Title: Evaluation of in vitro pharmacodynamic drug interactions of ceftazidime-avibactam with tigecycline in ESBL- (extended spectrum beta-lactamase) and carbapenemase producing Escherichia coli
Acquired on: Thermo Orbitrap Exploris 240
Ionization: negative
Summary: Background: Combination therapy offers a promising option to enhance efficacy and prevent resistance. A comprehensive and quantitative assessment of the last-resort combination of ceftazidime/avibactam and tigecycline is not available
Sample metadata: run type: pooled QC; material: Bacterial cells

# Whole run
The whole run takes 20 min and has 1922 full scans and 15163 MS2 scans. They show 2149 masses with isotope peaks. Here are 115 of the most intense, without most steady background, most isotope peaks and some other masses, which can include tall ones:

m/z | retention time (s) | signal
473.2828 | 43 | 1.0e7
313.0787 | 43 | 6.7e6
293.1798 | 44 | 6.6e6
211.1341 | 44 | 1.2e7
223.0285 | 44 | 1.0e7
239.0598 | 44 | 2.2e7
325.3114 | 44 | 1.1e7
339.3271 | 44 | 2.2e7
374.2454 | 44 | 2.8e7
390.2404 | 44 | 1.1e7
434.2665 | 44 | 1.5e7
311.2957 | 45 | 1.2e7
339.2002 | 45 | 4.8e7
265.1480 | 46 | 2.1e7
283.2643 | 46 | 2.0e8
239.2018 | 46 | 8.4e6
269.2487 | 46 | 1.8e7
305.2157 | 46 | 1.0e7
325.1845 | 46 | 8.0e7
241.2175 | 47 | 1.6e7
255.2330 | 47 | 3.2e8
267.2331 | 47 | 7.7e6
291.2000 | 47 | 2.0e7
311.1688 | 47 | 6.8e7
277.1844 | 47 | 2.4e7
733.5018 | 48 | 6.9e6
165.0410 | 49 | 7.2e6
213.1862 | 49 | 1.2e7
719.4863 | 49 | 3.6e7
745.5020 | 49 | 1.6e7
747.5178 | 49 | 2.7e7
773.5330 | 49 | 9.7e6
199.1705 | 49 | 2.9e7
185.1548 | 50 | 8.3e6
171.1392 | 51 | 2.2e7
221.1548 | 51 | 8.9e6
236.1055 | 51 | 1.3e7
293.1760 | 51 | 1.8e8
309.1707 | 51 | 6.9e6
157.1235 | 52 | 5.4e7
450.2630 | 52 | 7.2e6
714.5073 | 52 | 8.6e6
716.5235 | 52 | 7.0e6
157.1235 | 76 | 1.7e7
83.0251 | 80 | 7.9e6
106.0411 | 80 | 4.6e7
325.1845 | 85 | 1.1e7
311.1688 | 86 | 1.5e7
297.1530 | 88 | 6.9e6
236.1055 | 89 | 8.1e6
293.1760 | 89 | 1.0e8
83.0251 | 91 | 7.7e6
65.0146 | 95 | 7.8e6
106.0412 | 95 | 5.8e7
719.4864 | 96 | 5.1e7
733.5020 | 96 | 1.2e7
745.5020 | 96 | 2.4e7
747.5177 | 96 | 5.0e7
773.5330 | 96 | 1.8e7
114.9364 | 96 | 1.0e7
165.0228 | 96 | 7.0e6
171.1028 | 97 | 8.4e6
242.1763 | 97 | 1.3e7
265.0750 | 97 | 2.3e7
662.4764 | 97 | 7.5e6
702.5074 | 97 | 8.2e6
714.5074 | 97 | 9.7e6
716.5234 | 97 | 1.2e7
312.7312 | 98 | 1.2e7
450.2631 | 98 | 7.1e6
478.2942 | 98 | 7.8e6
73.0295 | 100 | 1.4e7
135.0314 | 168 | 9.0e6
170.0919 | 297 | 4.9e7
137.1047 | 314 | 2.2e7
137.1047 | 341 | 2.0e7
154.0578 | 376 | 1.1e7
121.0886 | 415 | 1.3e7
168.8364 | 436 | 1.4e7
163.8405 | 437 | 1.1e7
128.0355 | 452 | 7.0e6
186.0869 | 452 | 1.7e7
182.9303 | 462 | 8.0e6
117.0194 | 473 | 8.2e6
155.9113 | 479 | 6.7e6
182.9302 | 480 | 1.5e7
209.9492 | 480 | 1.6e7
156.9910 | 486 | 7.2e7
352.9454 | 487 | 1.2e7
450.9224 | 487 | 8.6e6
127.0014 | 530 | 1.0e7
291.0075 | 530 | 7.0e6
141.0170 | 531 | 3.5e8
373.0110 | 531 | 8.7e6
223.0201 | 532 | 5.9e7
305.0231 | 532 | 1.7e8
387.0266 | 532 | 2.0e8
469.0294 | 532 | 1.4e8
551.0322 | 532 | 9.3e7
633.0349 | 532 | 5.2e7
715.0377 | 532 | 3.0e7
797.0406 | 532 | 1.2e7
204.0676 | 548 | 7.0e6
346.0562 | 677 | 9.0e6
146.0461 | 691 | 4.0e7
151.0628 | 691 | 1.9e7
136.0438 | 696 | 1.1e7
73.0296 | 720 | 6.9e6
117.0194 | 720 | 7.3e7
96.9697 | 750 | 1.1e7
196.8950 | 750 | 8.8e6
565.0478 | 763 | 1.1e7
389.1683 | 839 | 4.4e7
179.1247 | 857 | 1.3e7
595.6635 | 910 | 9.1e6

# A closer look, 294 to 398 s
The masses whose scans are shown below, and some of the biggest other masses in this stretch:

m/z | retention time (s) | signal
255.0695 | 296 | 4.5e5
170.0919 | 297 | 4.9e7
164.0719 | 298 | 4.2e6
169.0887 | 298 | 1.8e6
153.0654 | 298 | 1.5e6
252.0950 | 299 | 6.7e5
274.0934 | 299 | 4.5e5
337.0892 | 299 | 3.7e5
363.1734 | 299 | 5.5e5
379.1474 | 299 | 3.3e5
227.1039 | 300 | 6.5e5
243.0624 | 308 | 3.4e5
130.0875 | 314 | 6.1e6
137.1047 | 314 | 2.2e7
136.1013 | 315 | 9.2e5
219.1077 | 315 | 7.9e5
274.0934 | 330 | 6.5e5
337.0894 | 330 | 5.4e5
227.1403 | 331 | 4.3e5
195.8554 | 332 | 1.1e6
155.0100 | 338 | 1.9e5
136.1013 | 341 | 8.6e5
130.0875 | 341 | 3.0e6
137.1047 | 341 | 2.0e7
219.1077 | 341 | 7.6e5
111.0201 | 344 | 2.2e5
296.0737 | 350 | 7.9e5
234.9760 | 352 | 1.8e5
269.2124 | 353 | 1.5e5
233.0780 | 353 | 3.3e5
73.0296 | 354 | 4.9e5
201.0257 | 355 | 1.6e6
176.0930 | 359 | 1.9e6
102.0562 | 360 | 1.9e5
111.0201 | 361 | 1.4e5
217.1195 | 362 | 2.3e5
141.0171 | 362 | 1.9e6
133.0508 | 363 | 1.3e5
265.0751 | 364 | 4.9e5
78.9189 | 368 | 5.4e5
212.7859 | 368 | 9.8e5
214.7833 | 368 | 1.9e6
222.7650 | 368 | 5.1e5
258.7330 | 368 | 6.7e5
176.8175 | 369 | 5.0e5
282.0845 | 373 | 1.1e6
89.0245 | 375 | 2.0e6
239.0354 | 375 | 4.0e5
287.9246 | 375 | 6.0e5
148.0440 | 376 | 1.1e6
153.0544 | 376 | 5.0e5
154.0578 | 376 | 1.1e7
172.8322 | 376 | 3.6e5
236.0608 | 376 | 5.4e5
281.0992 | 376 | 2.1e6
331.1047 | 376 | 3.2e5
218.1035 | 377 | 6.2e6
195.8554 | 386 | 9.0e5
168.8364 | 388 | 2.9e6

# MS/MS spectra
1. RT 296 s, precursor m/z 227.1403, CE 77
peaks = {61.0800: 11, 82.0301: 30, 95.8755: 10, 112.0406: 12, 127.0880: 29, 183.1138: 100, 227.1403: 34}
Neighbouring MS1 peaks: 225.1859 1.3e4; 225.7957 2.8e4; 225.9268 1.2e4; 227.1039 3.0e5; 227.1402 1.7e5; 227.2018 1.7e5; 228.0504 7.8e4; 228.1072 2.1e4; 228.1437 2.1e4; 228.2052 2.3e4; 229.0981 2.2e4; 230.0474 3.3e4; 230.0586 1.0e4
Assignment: Ion formula C11H19N2O3-; adduct and structure open. (p = 0.99).
Peak formulas, by exact mass: 82.0301 C4H4NO- (loss of C7H15NO2) | 112.0406 C5H6NO2- (loss of C6H13NO) | 127.0880 C6H11N2O- (loss of C5H8O2) | 183.1138 C9H15N2O2- (loss of C2H4O) | 227.1403 precursor

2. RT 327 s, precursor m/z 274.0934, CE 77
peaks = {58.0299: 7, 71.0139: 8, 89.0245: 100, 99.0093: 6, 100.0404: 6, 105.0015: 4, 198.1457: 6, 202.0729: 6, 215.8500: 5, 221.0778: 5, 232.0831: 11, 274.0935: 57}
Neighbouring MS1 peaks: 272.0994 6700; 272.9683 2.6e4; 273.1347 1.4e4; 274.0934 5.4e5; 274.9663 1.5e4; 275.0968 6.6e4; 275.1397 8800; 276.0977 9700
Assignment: Likely formula C11H17NO7 ([M-H]-, ion C11H16NO7-). (p = 0.96).
Candidates for C11H17NO7 [M-H]-, with the chance of each: CC(O)=NC1C2OCC(O2)C(O)C1OC(C)C(=O)O 0.43 | CC(=O)NC1C2COC(O2)C(O)C1OC(C)C(=O)O 0.06 | not listed 0.51
Peak formulas, by exact mass: 58.0299 C2H4NO- | 71.0139 C3H3O2- | 89.0245 C3H5O3- (loss of C8H11NO4) | 99.0093 C4H3O3- (loss of C7H13NO4) | 100.0404 C4H6NO2- (loss of C7H10O5) | 202.0729 C8H12NO5- (loss of C3H4O2) | 232.0831 C9H14NO6- (loss of C2H2O) | 274.0935 precursor

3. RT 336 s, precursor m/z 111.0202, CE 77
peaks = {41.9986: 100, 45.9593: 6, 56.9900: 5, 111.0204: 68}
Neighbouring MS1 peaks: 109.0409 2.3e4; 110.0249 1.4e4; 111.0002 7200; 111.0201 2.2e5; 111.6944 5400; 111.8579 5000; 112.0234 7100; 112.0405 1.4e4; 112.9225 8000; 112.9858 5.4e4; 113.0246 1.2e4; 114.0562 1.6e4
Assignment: Ion formula C4H3N2O2-; adduct and structure open. (p = 0.99).
Peak formulas, by exact mass: 41.9986 CNO- (loss of C3H3NO) | 111.0204 precursor

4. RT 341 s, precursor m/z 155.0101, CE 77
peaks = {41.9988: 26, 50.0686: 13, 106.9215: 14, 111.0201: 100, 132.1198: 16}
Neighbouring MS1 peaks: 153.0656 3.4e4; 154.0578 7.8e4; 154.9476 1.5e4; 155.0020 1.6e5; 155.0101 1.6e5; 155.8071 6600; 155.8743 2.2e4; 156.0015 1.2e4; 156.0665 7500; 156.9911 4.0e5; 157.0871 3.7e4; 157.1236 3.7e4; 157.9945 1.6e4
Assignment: Likely formula C5H4N2O4 ([M-H]-, ion C5H3N2O4-). (p = 0.99).
Candidates for C5H4N2O4 [M-H]-, with the chance of each: Orotic acid, O=C(O)c1cc(O)nc(O)n1 0.34 | not listed 0.66
Peak formulas, by exact mass: 41.9988 CNO- (loss of C4H3NO3) | 111.0201 C4H3N2O2- (loss of CO2)

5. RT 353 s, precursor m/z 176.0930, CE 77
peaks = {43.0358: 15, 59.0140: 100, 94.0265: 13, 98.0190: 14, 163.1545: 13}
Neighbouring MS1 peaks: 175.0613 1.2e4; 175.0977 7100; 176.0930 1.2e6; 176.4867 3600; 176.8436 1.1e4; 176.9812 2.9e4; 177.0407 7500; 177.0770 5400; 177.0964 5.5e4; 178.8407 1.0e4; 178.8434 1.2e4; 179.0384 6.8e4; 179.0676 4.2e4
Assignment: Ion formula C7H14NO4-; adduct and structure open. (p = 0.97).
Peak formulas, by exact mass: 59.0140 C2H3O2- (loss of C5H11NO2)

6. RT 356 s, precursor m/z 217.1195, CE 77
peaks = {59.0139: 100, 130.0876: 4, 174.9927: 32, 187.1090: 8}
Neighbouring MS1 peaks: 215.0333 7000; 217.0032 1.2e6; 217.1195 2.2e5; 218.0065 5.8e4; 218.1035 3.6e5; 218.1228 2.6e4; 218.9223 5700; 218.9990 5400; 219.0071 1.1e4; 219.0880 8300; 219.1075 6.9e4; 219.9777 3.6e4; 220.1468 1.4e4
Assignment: Ion formula C9H17N2O4-; adduct and structure open. (p = 0.99).
Peak formulas, by exact mass: 59.0139 C2H3O2- (loss of C7H14N2O2) | 130.0876 C6H12NO2- (loss of C3H5NO2) | 187.1090 C8H15N2O3- (loss of CH2O)

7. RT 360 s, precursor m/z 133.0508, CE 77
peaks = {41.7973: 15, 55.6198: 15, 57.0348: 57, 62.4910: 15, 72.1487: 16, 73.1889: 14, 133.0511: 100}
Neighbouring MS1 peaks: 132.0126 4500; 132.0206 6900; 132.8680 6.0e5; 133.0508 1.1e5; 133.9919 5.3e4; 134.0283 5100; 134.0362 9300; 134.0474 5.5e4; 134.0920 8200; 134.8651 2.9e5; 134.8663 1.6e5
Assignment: Ion formula C5H9O4-; adduct and structure open. This scan alone may not settle the call. The spectrum may be mixed.

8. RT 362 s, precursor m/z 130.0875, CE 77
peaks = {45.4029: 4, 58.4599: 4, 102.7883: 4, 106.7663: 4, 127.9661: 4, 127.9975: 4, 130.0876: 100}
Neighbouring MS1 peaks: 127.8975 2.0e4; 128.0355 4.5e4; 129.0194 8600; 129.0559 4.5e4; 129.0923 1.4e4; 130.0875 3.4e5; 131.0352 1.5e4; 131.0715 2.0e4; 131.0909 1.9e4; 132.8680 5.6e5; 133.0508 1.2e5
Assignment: Ion formula C6H12NO2-; adduct and structure open. This scan alone may not settle the call.

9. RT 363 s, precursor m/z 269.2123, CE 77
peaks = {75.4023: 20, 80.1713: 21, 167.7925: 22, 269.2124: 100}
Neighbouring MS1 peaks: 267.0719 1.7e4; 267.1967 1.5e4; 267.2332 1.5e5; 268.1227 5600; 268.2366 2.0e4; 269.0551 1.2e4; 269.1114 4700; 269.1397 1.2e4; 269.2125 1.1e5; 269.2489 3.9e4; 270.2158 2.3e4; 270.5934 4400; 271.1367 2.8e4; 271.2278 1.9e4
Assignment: Ion formula C16H29O3-; adduct and structure open. This scan alone may not settle the call.

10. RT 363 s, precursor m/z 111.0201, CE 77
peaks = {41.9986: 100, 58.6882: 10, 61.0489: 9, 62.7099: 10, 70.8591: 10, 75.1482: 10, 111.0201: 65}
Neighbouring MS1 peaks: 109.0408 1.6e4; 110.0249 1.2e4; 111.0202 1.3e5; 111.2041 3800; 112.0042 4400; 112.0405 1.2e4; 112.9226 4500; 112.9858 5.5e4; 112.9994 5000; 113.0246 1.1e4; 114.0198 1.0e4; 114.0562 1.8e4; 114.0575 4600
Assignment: Ion formula C4H3N2O2-; adduct and structure open. This scan alone may not settle the call. (p = 0.98).
Peak formulas, by exact mass: 41.9986 CNO- (loss of C3H3NO) | 111.0201 precursor

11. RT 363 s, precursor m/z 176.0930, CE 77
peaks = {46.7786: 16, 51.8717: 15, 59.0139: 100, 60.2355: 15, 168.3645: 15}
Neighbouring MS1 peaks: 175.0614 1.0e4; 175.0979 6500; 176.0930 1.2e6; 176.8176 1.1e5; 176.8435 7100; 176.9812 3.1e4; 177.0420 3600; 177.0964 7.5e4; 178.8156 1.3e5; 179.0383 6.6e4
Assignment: Ion formula C7H14NO4-; adduct and structure open. This scan alone may not settle the call. (p = 0.97).
Peak formulas, by exact mass: 59.0139 C2H3O2- (loss of C5H11NO2)

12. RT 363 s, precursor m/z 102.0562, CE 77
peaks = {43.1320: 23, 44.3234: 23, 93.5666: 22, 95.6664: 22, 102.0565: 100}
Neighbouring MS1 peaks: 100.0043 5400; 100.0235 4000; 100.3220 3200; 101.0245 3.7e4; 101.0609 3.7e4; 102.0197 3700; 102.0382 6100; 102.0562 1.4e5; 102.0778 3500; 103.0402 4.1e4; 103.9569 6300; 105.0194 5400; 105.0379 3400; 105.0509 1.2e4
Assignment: Ion formula C4H8NO2-; adduct and structure open. This scan alone may not settle the call.

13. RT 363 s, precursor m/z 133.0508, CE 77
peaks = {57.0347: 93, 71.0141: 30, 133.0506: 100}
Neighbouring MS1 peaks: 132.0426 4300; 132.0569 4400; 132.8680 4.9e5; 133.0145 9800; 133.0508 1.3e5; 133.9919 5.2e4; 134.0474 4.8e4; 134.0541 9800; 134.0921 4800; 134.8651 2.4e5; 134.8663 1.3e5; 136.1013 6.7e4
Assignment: Ion formula C5H9O4-; adduct and structure open. This scan alone may not settle the call. (p = 0.98) The spectrum may be mixed.
Peak formulas, by exact mass: 57.0347 C3H5O- (loss of C2H4O3) | 71.0141 C3H3O2- (loss of C2H6O2) | 133.0506 precursor

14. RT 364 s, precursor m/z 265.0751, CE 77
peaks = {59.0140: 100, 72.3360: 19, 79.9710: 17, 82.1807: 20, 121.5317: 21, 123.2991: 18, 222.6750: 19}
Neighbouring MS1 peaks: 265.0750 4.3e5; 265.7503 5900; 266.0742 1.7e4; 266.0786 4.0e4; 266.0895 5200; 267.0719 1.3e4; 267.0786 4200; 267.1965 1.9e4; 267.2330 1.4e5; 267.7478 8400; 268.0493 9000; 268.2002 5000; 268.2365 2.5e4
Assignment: Tentative composition C10H17O6S-. This scan alone may not settle the call. Some main peaks are unassigned, so the spectrum may be mixed.

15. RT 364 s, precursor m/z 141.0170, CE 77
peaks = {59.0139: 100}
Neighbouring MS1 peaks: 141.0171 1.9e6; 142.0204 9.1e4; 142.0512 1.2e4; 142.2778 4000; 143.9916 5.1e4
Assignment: Tentative composition C4H6NaO4-. Another ion of the same compound would help confirm this. (p = 0.86).
Peak formulas, by exact mass: 59.0139 C2H3O2- (loss of C2H3NaO2)

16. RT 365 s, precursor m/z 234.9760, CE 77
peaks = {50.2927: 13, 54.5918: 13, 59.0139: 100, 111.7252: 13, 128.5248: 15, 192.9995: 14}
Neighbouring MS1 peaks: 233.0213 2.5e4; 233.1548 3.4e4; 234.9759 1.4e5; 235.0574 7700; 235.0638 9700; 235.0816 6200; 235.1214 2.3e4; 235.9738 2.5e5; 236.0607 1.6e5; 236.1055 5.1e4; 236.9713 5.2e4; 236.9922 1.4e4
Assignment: Reads as inorganic or metal-containing ion. This scan alone may not settle the call. (p = 0.78)

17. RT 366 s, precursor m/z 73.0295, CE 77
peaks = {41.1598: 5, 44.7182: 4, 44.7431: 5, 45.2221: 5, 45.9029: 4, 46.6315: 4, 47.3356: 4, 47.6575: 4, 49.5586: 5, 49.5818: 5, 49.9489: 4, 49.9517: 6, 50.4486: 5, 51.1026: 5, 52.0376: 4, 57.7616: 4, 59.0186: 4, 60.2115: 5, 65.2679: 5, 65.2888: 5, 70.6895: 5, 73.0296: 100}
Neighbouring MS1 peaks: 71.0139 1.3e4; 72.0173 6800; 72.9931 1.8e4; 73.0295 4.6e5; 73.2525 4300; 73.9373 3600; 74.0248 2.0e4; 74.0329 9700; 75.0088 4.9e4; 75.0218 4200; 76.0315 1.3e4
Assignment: Tentative composition C3H5O2-.

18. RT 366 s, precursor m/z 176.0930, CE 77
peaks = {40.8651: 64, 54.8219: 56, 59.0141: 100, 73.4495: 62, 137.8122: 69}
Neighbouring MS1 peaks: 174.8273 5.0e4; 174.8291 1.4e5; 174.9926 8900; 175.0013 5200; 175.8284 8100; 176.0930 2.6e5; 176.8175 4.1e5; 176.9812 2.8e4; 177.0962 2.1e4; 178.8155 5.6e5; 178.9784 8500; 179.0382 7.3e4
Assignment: Ion formula C7H14NO4-; adduct and structure open. This scan alone may not settle the call. Some main peaks are unassigned, so the spectrum may be mixed.

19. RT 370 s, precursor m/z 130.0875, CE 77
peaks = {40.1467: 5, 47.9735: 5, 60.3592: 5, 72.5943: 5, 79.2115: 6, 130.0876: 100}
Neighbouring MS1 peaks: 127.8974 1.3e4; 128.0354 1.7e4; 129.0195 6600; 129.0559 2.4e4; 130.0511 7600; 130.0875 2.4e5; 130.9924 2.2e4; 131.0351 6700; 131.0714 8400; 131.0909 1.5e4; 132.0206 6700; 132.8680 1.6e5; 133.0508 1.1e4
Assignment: Tentative composition C6H12NO2-. This scan alone may not settle the call.

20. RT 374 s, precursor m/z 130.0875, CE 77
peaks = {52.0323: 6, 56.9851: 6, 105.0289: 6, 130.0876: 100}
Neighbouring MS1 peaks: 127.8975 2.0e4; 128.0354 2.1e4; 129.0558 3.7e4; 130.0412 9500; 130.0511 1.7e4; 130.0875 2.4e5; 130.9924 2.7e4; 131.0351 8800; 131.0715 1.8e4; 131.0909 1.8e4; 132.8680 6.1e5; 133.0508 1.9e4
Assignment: Ion formula C6H12NO2-; adduct and structure open.

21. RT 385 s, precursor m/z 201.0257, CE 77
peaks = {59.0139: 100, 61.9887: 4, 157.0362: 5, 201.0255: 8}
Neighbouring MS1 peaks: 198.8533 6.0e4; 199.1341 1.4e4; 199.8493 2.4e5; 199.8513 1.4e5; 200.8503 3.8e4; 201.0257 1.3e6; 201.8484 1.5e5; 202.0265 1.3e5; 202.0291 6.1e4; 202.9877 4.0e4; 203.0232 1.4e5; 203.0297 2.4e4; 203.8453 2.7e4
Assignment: Tentative formulas, best first: C5H13O4S2- 0.16.

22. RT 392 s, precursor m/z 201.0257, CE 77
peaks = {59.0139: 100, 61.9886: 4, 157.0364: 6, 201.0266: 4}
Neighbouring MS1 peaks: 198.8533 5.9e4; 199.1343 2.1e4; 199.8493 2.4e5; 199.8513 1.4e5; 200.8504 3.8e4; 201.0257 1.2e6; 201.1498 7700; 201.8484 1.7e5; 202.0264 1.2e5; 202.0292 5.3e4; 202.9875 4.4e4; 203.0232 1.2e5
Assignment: Tentative formulas, best first: C5H13O4S2- 0.12.

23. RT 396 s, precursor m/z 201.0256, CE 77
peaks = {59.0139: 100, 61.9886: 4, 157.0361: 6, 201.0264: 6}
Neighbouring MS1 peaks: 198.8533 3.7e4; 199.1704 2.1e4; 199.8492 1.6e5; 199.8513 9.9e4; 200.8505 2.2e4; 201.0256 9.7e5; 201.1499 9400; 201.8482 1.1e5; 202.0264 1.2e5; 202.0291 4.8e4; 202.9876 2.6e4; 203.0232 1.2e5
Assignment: Tentative formulas, best first: C5H13O4S2- 0.13.

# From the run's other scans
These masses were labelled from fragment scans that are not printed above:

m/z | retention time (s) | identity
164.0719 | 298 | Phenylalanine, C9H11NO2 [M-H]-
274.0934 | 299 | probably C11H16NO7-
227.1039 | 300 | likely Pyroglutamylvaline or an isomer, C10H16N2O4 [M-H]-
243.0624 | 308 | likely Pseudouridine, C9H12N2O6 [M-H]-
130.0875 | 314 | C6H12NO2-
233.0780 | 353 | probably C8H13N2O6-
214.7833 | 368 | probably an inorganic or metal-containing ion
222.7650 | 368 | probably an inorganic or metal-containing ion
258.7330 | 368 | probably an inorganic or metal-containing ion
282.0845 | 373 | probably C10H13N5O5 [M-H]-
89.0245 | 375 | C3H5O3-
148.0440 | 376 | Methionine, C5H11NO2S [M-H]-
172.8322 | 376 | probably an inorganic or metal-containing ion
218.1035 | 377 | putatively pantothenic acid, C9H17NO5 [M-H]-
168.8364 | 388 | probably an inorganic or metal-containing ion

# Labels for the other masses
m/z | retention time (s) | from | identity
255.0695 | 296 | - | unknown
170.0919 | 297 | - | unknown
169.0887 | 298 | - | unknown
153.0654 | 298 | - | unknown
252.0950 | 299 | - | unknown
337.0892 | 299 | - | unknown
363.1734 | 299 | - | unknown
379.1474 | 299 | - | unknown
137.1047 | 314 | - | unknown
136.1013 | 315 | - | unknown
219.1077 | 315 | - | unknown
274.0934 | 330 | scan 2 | probably C11H17NO7 [M-H]-
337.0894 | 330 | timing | probably [M+NO3]- of the molecule that gives 274.0934 (C11H17NO7)
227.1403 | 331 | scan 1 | C11H19N2O3-
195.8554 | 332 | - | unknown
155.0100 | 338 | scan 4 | probably C5H4N2O4 [M-H]-
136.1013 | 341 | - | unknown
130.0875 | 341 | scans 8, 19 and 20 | probably C6H12NO2-
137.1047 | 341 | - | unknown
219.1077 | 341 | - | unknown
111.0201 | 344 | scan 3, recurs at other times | C4H3N2O2- (perhaps background, or a peak's tail)
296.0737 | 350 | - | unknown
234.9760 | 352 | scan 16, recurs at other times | probably an inorganic or metal-containing ion (perhaps background, or a peak's tail)
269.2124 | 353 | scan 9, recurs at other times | probably C16H29O3- (perhaps background, or a peak's tail)
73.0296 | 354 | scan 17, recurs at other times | tentatively C3H5O2- (perhaps background, or a peak's tail)
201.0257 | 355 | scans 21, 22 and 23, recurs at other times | unknown (perhaps background, or a peak's tail)
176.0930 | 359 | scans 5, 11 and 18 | C7H14NO4-
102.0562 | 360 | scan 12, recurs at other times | probably C4H8NO2- (perhaps background, or a peak's tail)
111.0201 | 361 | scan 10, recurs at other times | probably C4H3N2O2- (perhaps background, or a peak's tail)
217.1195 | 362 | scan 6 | C9H17N2O4-
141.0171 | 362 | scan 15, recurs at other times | tentatively C4H6NaO4- (perhaps background, or a peak's tail)
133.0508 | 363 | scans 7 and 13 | probably C5H9O4- (the spectrum may be mixed)
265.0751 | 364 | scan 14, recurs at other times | tentatively C10H17O6S- (the spectrum may be mixed) (perhaps background, or a peak's tail)
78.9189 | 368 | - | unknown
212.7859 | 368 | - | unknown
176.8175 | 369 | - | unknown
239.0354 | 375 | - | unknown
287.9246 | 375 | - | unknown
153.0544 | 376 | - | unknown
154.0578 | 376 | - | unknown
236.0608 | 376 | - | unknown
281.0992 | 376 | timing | probably [M+NO3]- of the molecule that gives 218.1035 (putatively pantothenic acid)
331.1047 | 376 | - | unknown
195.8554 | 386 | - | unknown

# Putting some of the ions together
- At 330 s, 2 masses probably come from one molecule, C11H17NO7: 274.0934 [M-H]- and 337.0894 [M+NO3]-.
- At 377 s, 2 masses probably come from one molecule, putatively pantothenic acid (C9H17NO5): 218.1035 [M-H]- and 281.0992 [M+NO3]-.